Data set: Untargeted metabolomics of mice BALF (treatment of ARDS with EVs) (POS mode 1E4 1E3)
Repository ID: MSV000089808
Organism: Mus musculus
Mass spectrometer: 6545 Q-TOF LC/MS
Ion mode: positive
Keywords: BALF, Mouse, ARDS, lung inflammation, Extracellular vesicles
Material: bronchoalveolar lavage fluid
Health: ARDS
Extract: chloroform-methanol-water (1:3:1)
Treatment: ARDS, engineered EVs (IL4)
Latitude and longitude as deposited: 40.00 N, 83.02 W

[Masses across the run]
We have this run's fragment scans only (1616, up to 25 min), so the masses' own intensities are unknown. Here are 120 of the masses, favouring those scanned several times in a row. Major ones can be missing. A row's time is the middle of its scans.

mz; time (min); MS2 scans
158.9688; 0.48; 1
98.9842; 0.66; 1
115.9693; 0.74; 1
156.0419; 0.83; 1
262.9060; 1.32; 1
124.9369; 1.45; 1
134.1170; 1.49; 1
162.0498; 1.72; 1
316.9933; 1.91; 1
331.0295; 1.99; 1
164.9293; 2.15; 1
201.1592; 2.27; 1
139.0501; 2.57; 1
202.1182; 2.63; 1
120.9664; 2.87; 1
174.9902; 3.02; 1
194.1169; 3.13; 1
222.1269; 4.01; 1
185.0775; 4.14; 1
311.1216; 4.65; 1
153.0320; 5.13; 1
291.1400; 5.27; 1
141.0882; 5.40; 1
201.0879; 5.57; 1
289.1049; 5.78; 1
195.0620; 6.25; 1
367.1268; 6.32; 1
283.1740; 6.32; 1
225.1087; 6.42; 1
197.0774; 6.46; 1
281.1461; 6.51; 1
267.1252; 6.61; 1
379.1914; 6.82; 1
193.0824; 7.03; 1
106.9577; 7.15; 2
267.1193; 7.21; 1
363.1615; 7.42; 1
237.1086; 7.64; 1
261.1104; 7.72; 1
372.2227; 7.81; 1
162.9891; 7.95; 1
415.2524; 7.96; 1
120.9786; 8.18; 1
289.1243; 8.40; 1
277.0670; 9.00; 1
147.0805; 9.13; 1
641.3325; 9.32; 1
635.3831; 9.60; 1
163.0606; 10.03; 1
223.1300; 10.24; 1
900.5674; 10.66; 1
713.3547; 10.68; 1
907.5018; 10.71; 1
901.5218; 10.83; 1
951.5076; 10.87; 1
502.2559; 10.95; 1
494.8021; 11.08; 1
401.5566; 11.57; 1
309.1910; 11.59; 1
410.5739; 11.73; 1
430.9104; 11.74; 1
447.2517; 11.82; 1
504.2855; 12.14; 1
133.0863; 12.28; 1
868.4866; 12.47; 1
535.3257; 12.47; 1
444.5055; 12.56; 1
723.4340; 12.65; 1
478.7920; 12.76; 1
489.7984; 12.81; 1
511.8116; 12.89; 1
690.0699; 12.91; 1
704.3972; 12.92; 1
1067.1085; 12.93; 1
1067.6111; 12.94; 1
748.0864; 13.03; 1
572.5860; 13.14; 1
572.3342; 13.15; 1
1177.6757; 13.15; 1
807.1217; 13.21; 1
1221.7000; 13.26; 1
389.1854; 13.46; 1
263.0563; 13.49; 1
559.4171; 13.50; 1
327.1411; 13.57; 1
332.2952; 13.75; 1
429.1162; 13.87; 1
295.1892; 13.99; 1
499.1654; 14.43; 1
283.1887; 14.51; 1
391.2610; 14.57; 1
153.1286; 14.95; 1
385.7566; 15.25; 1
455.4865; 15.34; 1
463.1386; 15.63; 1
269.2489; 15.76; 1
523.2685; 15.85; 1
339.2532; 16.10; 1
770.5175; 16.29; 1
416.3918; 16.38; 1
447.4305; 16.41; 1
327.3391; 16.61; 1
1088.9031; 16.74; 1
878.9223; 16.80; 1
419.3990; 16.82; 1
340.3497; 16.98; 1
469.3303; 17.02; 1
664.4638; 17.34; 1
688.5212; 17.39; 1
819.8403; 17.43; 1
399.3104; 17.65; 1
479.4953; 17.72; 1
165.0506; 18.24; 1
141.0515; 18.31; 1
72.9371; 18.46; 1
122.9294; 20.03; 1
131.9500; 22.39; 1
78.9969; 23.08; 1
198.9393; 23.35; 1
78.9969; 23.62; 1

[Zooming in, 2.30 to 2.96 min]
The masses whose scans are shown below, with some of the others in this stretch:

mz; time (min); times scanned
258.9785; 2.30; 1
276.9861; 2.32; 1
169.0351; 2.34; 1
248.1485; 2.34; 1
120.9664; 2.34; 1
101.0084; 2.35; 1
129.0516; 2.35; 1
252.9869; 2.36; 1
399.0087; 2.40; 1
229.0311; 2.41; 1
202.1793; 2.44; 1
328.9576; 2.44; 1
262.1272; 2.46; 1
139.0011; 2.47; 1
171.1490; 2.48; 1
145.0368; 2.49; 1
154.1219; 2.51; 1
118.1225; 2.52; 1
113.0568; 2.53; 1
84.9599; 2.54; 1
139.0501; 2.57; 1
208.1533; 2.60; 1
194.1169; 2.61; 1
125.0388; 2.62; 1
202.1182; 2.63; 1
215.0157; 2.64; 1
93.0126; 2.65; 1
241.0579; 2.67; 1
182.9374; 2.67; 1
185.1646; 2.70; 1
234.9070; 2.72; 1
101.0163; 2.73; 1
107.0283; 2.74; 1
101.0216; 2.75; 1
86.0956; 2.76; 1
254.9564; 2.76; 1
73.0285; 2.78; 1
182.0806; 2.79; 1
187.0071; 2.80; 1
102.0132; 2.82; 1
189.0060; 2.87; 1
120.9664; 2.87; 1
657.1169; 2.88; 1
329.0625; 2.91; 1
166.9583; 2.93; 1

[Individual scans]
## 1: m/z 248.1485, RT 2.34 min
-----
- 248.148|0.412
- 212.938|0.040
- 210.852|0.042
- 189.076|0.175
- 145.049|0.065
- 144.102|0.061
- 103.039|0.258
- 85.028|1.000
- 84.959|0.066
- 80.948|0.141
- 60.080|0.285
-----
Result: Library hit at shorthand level: CAR 4:0;O | C11H21NO5 | [M+H]+. Only the carbons, unsaturation and extra oxygens of the chain are known.
Peaks: 60.080 C3H10N+; 85.028 C4H5O2+; 103.039 C4H7O3+; 144.102 C7H14NO2+; 189.076 C8H13O5+ (C3H9N lost); 248.148 C11H22NO5+ (precursor)

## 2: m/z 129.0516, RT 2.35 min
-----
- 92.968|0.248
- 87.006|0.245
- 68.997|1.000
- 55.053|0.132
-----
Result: Best ion formula, uncertain: C4H10NaO3+. Another ion of the same compound would help confirm this.

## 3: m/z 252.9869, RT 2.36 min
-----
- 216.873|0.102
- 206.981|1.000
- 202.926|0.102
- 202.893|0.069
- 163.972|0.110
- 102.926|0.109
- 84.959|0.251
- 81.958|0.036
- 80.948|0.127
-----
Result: Reads as inorganic or metal-containing ion. Estimated probability 0.80.

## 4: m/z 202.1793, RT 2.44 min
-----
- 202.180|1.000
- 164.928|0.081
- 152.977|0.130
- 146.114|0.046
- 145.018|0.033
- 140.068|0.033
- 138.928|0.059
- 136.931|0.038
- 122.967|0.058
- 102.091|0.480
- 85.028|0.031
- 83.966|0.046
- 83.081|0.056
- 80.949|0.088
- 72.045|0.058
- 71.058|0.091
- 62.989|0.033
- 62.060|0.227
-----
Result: Likely formula C11H23NO2 ([M+H]+, ion C11H24NO2+). Estimated probability 0.79.
Chance of each structure for C11H23NO2 [M+H]+: 4-Hydroxy-1-(2-hydroxyethyl)-2,2,6,6-tetramethylpiperidine, CC1(C)CC(O)CC(C)(C)N1CCO: 0.12; other: 0.88
Peaks: 62.060 C2H8NO+; 72.045 C3H6NO+; 85.028 C4H5O2+; 102.091 C5H12NO+; 202.180 C11H24NO2+ (precursor)

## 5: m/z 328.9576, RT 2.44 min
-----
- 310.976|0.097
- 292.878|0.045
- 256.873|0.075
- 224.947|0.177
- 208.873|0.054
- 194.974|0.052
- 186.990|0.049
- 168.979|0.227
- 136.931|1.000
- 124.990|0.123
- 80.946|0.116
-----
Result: Reads as inorganic or metal-containing ion. Estimated probability 0.80.

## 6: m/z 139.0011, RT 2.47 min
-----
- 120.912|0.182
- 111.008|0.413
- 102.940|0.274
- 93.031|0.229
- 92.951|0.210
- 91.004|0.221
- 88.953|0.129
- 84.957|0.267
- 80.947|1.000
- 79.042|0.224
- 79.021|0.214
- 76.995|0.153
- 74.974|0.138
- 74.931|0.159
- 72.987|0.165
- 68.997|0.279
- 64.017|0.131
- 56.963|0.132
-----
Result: Best ion formula, uncertain: C6H3O4+. This scan alone may not settle the call. Some main peaks are unassigned, so the spectrum may be mixed.

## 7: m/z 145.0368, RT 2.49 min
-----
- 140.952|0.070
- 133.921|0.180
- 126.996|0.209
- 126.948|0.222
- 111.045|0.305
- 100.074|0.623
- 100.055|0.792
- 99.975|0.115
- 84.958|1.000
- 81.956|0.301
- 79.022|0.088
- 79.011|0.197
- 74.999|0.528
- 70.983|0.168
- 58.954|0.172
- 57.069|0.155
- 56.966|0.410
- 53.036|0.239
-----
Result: Best ion formula, uncertain: C6H6N2NaO+. Another ion of the same compound would help confirm this. Some main peaks are unassigned, so the spectrum may be mixed.

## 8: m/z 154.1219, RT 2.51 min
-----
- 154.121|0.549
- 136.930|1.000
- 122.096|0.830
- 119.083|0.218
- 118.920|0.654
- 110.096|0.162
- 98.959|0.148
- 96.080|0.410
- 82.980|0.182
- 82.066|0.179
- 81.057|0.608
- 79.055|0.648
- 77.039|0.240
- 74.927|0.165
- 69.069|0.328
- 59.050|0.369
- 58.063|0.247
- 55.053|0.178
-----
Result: Composition C9H16NO+; not identified further. Estimated probability 0.99.
Chance of each structure for C9H15NO [M+H]+: Pseudopelletierine, CN1C2CCCC1CC(=O)C2: 0.34; 4-methoxy-N-[(Z)-prop-1-enyl]penta-2,4-dien-2-amine, C=C(C=C(C)NC=CC)OC: 0.05; N-ethenyl-4-methoxy-N-methylpenta-2,4-dien-2-amine, C=CN(C)C(C)=CC(=C)OC: 0.03; other: 0.58
Peaks: 55.053 C4H7+ (C5H9NO lost); 59.050 C3H7O+ (C6H9N lost); 69.069 C5H9+ (C4H7NO lost); 77.039 C6H5+; 79.055 C6H7+ (C3H9NO lost); 82.066 C5H8N+ (C4H8O lost); 96.080 C6H10N+ (C3H6O lost); 110.096 C7H12N+ (C2H4O lost); 122.096 C8H12N+ (CH4O lost); 154.121 C9H16NO+ (precursor)

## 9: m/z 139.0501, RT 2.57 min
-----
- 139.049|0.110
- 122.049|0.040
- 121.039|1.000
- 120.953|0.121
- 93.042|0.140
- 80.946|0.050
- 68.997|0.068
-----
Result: Likely formula C6H6N2O2 ([M+H]+, ion C6H7N2O2+). Estimated probability 0.96.
Peaks: 68.997 C3HO2+ (C3H6N2 lost); 121.039 C6H5N2O+ (H2O lost); 139.049 C6H7N2O2+ (precursor)

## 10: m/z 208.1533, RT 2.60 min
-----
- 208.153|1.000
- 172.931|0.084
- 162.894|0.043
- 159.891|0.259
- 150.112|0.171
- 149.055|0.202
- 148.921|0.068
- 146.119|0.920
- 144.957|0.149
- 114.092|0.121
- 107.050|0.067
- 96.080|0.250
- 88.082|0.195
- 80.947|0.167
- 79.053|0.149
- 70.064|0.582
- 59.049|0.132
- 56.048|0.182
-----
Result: Composition C9H22NO4+; not identified further. This scan alone may not settle the call.

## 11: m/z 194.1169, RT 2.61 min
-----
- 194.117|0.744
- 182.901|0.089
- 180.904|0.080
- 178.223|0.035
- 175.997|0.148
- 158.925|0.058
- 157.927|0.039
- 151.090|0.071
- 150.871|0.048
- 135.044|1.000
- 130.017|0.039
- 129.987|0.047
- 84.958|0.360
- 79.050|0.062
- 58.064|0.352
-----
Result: Composition C11H16NO2+; not identified further. Estimated probability 1.00.
Chance of each structure for C11H16NO2 [M]+: (4-carboxyphenyl)methyl-trimethylazanium, C[N+](C)(C)Cc1ccc(C(=O)O)cc1: 0.52; (3-carboxyphenyl)methyl-trimethylazanium, C[N+](C)(C)Cc1cccc(C(=O)O)c1: 0.05; other: 0.43
Peaks: 58.064 C3H8N+; 135.044 C8H7O2+ (C3H9N lost); 194.117 C11H16NO2+ (precursor)

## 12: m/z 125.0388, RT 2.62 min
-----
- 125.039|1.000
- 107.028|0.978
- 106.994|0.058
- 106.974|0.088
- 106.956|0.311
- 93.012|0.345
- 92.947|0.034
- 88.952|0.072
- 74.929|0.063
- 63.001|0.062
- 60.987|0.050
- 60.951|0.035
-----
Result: Likely aluminium adduct ion: AlC2H10O4+. Estimated probability 0.79.

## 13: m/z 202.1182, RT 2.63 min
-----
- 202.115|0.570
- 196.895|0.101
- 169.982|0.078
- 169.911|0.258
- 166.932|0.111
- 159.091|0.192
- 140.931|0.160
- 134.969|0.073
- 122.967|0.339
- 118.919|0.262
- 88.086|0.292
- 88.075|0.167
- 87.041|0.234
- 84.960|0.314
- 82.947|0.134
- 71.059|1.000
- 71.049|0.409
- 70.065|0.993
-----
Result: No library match. Tentative formulas, best first: C8H16N3O3+, score 0.14.

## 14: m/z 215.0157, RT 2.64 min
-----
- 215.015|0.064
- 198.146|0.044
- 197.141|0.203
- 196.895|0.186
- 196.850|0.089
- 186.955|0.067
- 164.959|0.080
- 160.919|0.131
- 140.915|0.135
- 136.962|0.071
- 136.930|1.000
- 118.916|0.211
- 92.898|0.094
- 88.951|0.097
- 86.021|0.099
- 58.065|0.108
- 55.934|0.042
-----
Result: Best ion formula, uncertain: C6H8NaO7+. Another ion of the same compound would help confirm this. Some main peaks are unassigned, so the spectrum may be mixed.

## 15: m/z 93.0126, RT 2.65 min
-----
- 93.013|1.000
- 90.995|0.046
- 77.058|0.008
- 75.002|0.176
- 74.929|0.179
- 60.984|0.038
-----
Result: Reads as inorganic or metal-containing ion. This scan alone may not settle the call. Estimated probability 0.61.

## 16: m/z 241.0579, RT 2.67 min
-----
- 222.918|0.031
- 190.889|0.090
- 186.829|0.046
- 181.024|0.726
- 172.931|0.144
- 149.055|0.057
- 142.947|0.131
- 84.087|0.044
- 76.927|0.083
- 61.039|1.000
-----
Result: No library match. Tentative formulas, best first: C6H14N2O6P+, score 0.22.

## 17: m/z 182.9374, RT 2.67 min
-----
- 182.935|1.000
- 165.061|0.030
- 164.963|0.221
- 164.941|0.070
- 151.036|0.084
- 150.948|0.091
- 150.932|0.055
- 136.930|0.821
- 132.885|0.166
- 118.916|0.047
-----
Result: Reads as inorganic or metal-containing ion. Estimated probability 0.80.

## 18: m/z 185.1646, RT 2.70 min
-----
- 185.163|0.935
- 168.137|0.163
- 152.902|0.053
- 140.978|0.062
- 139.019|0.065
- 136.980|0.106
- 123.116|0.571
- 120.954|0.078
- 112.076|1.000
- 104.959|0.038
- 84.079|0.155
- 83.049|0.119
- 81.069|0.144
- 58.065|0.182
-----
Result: Composition C10H21N2O+; not identified further. Estimated probability 1.00.
Peaks: 58.065 C3H8N+; 81.069 C6H9+; 83.049 C5H7O+; 84.079 C5H10N+; 112.076 C6H10NO+ (C4H11N lost); 123.116 C9H15+ (CH6N2O lost); 168.137 C10H18NO+ (NH3 lost); 185.163 C10H21N2O+ (precursor)

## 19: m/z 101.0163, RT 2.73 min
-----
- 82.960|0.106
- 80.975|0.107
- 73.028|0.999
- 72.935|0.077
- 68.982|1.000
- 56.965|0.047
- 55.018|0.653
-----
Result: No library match. No confident formula.

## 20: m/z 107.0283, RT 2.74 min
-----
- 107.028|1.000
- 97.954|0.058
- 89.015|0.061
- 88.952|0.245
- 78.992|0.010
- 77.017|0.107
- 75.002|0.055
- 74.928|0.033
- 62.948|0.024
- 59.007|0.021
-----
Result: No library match. No confident formula. Precursor loses CH2O to 77.017, CH4O to 75.002.

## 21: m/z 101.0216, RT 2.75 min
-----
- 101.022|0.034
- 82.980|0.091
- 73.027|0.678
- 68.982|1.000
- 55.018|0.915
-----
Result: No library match. No confident formula. Precursor loses CO to 73.027.

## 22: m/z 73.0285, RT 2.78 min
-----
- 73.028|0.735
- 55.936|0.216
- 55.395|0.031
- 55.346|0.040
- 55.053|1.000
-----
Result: Composition C3H5O2+; not identified further. This scan alone may not settle the call. Some main peaks are unassigned, so the spectrum may be mixed.

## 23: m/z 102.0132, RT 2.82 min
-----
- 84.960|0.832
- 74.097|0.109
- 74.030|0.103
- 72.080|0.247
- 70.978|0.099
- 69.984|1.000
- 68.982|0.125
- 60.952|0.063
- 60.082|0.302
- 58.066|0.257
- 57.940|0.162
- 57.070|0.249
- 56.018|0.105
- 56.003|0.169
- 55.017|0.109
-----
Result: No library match. No confident formula.

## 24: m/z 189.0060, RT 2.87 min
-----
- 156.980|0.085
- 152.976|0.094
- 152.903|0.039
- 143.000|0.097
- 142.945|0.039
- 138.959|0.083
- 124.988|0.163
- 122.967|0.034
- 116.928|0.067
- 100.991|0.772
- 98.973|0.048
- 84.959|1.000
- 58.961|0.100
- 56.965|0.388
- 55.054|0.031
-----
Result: Likely calcium adduct ion: CaC5H9O5+. Estimated probability 0.86.

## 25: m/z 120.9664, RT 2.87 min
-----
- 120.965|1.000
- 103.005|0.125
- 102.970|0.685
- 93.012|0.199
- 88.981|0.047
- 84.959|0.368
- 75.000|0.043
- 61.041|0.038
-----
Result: Reads as inorganic or metal-containing ion. Estimated probability 0.80.

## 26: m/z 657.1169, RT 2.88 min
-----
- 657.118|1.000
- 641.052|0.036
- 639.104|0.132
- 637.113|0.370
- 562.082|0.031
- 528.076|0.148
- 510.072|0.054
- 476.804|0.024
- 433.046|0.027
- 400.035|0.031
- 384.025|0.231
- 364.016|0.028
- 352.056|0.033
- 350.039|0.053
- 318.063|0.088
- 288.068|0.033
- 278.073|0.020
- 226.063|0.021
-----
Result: Best formula C21H25FN4O19 as [M+H]+; not identified further.
Peaks: 226.063 C9H9FN3O3+; 637.113 C21H25N4O19+ (HF lost); 639.104 C21H24FN4O18+ (H2O lost); 657.118 C21H26FN4O19+ (precursor)

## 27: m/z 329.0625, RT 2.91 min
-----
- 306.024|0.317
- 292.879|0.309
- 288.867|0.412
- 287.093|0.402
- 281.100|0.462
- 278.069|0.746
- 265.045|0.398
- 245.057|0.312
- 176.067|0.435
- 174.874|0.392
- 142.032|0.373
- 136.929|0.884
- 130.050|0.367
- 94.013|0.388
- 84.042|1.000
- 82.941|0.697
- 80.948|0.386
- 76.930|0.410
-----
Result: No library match. No confident formula. Precursor loses CH2O2 + H2O to 265.045.

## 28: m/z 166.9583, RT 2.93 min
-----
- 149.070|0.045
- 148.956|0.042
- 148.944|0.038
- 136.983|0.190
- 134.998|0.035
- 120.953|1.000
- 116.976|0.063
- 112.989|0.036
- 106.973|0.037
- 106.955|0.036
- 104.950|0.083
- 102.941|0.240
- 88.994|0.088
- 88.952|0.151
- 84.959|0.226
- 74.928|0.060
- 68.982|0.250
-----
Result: Reads as inorganic or metal-containing ion. Estimated probability 0.80.

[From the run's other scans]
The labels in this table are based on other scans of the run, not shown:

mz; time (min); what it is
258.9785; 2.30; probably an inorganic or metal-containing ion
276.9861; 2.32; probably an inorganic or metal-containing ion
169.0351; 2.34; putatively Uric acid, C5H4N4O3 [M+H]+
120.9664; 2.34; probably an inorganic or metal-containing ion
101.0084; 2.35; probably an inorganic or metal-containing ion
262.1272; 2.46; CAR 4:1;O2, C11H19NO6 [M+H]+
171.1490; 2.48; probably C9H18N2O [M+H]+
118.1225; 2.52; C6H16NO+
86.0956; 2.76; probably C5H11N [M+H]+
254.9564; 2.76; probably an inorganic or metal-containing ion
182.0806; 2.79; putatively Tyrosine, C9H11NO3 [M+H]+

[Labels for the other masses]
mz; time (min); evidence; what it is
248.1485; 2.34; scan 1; putatively CAR 4:0;O, C11H21NO5 [M+H]+
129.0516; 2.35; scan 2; tentatively C4H10NaO3+
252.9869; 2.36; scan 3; probably an inorganic or metal-containing ion
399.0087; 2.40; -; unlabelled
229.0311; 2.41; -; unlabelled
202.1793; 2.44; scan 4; probably C11H23NO2 [M+H]+
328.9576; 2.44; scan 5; probably an inorganic or metal-containing ion
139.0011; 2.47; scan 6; tentatively C6H3O4+ (the spectrum may be mixed)
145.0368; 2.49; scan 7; tentatively C6H6N2NaO+ (the spectrum may be mixed)
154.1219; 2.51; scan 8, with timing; probably [M+H-NH3]+ of the molecule that gives 171.1490 (C9H18N2O)
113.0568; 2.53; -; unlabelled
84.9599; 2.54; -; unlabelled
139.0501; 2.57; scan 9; probably C6H6N2O2 [M+H]+
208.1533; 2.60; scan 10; probably C9H22NO4+
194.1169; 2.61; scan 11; C11H16NO2+
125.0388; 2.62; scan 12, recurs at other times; probably an aluminium adduct ion (perhaps background, or a peak's tail)
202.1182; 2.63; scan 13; unlabelled
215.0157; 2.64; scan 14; tentatively C6H8NaO7+ (the spectrum may be mixed)
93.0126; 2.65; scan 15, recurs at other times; probably an inorganic or metal-containing ion (perhaps background, or a peak's tail)
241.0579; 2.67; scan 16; unlabelled
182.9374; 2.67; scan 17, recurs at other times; probably an inorganic or metal-containing ion (perhaps background, or a peak's tail)
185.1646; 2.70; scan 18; C10H21N2O+
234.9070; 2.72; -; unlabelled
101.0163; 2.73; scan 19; unlabelled
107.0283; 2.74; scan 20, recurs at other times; unlabelled (perhaps background, or a peak's tail)
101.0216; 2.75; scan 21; unlabelled
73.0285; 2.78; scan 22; probably C3H5O2+ (the spectrum may be mixed)
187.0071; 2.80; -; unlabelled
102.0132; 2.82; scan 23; unlabelled
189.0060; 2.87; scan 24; probably a calcium adduct ion
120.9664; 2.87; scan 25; probably an inorganic or metal-containing ion
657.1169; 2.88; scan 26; probably C21H25FN4O19 [M+H]+
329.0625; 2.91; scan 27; unlabelled
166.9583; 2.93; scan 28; probably an inorganic or metal-containing ion

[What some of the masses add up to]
- At 2.48 min, 2 masses probably come from one molecule, C9H18N2O: 171.1490 [M+H]+ and 154.1219 [M+H-NH3]+.